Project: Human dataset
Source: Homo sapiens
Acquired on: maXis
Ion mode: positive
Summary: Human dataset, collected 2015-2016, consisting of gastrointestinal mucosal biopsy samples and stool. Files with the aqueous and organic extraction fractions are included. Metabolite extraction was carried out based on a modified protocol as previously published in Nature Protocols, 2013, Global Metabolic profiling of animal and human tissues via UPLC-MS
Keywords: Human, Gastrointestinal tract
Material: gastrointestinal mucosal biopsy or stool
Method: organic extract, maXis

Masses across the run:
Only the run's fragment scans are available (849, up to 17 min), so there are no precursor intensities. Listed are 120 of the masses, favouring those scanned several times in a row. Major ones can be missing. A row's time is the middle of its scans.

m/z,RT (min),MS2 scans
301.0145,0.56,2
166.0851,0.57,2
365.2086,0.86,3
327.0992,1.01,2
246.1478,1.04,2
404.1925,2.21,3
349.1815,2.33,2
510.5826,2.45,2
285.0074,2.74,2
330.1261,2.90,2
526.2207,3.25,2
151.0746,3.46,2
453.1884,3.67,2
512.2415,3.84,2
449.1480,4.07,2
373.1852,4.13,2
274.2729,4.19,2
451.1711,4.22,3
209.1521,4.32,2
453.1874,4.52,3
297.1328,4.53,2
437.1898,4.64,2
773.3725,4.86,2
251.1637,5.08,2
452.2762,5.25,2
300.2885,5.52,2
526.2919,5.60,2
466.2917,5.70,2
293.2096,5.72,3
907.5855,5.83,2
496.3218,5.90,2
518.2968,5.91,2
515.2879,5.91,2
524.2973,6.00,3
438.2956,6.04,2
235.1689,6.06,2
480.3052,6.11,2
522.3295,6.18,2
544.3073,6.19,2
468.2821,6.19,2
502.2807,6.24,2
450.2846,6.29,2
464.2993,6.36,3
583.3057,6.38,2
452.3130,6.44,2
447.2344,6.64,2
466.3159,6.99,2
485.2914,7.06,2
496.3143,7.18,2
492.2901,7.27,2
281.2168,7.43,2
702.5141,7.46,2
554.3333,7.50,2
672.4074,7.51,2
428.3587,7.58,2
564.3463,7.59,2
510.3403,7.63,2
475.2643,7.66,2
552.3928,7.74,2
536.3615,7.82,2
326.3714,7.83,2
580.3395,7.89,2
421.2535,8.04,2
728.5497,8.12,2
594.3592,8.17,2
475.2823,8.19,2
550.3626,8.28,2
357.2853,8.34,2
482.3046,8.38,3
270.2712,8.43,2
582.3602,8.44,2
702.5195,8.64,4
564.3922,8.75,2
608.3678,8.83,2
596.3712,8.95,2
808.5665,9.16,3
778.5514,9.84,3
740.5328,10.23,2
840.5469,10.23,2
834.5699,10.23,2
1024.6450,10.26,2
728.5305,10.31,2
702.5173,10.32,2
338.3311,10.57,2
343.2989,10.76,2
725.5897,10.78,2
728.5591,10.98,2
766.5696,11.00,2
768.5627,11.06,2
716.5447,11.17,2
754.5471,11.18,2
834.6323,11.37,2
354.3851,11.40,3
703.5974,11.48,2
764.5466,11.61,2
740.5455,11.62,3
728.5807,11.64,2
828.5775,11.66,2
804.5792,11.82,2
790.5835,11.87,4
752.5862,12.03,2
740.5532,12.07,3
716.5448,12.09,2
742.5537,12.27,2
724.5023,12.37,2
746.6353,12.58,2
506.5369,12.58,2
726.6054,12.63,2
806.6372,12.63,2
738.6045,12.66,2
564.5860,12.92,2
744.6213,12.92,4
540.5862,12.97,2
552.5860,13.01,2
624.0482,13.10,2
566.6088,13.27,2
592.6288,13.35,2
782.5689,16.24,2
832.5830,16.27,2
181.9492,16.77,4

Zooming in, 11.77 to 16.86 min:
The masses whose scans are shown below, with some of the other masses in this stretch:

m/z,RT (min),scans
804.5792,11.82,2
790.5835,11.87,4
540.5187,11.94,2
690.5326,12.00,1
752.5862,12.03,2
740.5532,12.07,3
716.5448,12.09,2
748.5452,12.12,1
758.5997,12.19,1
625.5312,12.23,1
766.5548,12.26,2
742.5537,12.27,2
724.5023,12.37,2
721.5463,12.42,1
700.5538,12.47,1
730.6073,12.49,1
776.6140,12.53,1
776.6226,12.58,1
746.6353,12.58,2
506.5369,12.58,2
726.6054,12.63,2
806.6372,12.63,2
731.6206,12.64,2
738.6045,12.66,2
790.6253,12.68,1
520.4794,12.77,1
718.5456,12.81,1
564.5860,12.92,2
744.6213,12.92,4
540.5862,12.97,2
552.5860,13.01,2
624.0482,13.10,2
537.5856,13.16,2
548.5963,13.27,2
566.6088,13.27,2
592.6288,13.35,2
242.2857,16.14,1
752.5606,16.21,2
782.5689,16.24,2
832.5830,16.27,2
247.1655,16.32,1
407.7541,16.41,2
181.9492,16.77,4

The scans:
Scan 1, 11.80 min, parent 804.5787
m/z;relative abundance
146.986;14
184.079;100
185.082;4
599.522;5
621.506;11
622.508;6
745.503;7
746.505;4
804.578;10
Best ion formula, uncertain: C45H84NNaO7P+. Another ion of the same compound would help confirm this.

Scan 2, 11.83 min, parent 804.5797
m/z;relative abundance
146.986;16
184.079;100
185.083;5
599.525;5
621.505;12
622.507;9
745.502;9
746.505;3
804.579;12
Best ion formula, uncertain: C45H84NNaO7P+. Another ion of the same compound would help confirm this.

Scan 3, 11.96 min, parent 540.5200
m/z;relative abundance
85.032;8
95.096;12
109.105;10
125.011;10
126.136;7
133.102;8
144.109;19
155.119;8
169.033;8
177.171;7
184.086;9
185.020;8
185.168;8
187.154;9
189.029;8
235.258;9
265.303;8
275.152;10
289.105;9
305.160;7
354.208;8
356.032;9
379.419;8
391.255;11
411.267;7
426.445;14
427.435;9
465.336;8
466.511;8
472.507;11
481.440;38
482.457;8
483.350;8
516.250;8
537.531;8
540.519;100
Precursor loses C3H9N to 481.440.

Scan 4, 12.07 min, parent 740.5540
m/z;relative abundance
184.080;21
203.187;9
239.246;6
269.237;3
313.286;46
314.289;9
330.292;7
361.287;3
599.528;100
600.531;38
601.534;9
C42H79NO7P+; most likely C42H78NO7P as [M+H]+. No structure assigned.
Peaks:
  313.286: C23H37+

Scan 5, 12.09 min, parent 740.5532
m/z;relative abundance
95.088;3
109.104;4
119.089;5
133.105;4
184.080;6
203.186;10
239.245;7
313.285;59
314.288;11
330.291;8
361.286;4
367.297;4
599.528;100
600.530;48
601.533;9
C42H79NO7P+; most likely C42H78NO7P as [M+H]+. No structure assigned. This scan alone may not settle the call.
Peaks:
  313.285: C23H37+

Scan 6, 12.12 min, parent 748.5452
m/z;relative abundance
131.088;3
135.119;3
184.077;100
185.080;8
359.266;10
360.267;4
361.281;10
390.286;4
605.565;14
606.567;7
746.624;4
Best ion formula, uncertain: C40H79NO9P+.

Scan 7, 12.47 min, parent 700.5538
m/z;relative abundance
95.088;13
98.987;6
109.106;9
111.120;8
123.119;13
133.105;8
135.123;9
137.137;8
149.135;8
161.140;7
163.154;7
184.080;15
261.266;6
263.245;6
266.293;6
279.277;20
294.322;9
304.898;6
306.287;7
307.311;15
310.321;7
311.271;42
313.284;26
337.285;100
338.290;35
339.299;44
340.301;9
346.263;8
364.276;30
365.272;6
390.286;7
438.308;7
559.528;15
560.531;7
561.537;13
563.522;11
Precursor loses C2H8NO4P to 559.528. Small ions: 163.154 C6H19N4O+, 161.140 C6H17N4O+.

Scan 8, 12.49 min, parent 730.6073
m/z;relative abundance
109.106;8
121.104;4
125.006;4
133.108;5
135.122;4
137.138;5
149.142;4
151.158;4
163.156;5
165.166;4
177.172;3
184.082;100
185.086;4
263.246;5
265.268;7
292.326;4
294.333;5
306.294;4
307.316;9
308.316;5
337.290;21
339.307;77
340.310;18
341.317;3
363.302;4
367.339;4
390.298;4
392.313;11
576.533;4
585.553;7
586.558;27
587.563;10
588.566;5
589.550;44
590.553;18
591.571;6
Candidate ion formulas, none certain: C42H85NO6P+, score 0.44.

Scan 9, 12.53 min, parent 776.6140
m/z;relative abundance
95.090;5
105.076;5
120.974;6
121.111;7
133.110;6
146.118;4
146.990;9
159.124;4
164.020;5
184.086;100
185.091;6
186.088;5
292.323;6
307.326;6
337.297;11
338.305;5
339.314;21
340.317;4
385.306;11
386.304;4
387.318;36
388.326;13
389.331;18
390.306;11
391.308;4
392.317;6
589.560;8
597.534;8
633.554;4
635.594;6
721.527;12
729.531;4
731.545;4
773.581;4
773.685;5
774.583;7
Best ion formula, uncertain: C43H87NO8P+.
Peaks:
  146.118: C7H16NO2+
  338.305: C21H40NO2+
  385.306: C26H41O2+
  386.304: C25H40NO2+
  390.306: C21H45NO3P+
  589.560: C36H78O3P+ (loss of C7H9NO5)
  597.534: C37H74O3P+ (loss of C6H13NO5)
  635.594: C41H79O4+ (loss of C2H8NO4P)

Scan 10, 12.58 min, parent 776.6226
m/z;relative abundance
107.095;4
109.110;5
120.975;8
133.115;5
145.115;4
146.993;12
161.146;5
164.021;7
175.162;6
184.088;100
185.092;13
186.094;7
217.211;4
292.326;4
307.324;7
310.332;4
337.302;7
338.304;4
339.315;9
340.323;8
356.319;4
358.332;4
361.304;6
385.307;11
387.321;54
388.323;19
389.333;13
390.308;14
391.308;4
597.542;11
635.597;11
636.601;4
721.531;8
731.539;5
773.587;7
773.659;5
Best ion formula, uncertain: C43H87NO8P+.
Peaks:
  338.304: C21H40NO2+
  358.332: C21H44NO3+
  361.304: C24H41O2+
  385.307: C26H41O2+
  387.321: C26H43O2+
  635.597: C41H79O4+ (loss of C2H8NO4P)

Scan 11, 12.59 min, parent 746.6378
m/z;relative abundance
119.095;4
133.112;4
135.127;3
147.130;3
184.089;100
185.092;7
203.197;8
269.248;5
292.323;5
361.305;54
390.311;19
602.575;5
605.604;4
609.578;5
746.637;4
Candidate ion formulas, none certain: C43H89NO6P+, score 0.22.

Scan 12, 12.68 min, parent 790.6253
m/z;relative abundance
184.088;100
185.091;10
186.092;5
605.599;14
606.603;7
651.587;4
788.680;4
Best ion formula, uncertain: C44H89NO8P+.

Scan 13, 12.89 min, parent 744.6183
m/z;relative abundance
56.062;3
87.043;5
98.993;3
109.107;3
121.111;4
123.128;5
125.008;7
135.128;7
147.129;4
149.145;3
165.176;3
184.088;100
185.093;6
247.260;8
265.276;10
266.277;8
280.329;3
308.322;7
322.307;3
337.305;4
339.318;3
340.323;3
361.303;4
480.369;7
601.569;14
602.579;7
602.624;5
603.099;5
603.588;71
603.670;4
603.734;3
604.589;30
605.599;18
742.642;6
Candidate ion formulas, none certain: C46H82NO6+, score 0.09.

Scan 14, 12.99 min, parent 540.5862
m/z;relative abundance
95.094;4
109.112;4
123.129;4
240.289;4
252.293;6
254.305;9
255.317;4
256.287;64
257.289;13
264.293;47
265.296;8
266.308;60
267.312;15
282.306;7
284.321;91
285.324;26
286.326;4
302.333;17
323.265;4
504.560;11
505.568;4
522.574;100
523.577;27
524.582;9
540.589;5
Precursor loses H2O to 522.574, 2 H2O to 504.560.

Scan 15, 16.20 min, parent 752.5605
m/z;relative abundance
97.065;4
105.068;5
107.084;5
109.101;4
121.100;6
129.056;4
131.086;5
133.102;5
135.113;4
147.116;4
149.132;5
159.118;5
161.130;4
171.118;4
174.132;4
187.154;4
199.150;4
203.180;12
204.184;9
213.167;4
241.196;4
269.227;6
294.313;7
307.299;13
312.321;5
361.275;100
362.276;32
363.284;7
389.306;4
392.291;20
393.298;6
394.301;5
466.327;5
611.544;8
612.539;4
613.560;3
C43H79NO7P+; most likely C43H78NO7P as [M+H]+. No structure assigned. Likely class: Glycerophospholipids.
Peaks:
  97.065: C6H9O+
  105.068: C8H9+
  107.084: C8H11+
  121.100: C9H13+
  131.086: C10H11+
  149.132: C11H17+
  203.180: C15H23+
  269.227: C20H29+
  294.313: C20H40N+
  307.299: C21H39O+
  312.321: C20H42NO+
  363.284: C23H39O3+
  393.298: C24H41O4+
  394.301: C20H45NO4P+
  466.327: C23H49NO6P+

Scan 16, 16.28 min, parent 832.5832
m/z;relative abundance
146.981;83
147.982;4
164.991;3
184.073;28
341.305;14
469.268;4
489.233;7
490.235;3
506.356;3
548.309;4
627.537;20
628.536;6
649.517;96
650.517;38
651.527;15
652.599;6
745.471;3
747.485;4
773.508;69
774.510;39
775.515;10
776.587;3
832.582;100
Best ion formula, uncertain: C46H84NNaO8P+. Likely class: Glycerophospholipids.
Peaks:
  146.981: C2H5NaO4P+
  341.305: C21H41O3+
  489.233: C25H39NaO6P+
  747.485: C41H73NaO8P+ (loss of C5H11N)
  773.508: C43H75NaO8P+ (loss of C3H9N)
  832.582: C46H84NNaO8P+ (precursor)

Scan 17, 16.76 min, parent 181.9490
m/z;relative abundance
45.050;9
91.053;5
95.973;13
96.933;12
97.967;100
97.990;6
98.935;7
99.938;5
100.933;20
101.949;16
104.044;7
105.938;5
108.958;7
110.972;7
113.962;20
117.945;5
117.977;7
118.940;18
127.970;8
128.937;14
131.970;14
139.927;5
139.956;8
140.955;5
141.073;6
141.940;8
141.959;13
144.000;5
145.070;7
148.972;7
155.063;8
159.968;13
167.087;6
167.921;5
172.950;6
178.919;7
Reads as inorganic or metal-containing ion. This scan alone may not settle the call.

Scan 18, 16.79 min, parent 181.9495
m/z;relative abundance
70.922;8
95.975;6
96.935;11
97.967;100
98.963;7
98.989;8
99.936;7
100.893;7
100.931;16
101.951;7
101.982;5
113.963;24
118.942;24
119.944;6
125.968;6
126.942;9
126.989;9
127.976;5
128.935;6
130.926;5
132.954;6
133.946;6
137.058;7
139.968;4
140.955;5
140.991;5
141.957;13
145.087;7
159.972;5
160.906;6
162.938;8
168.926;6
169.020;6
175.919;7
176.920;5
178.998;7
Reads as inorganic or metal-containing ion. This scan alone may not settle the call.

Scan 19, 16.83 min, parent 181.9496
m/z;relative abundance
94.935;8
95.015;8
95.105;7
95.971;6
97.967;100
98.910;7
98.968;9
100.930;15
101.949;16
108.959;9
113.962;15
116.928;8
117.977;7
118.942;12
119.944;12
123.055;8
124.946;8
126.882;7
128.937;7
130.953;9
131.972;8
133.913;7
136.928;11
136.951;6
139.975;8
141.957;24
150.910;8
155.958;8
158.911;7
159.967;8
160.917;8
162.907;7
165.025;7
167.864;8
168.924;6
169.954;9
Reads as inorganic or metal-containing ion. This scan alone may not settle the call.

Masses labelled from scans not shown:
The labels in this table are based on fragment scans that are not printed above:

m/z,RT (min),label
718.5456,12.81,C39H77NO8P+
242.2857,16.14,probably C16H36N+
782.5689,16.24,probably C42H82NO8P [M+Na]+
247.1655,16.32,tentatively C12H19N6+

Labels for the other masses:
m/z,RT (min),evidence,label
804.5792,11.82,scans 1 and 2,tentatively C45H84NNaO7P+
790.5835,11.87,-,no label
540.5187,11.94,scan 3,no label
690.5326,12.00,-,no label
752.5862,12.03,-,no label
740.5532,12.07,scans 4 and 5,probably C42H78NO7P [M+H]+
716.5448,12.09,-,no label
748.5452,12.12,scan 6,tentatively C40H79NO9P+
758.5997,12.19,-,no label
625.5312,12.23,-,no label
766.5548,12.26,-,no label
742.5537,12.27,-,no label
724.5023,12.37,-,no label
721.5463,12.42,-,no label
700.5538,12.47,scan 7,no label
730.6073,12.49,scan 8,no label
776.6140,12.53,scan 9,tentatively C43H87NO8P+
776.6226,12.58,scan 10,tentatively C43H87NO8P+
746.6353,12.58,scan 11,no label
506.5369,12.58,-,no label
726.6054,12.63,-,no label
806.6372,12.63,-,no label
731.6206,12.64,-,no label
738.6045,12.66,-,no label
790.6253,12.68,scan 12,tentatively C44H89NO8P+
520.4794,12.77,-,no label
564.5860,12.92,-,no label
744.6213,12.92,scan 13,no label
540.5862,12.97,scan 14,no label
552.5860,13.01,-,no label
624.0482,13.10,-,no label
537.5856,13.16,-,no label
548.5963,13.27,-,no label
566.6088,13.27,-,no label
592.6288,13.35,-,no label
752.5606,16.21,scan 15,probably C43H78NO7P [M+H]+
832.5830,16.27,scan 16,tentatively C46H84NNaO8P+
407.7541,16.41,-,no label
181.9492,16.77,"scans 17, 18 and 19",probably an inorganic or metal-containing ion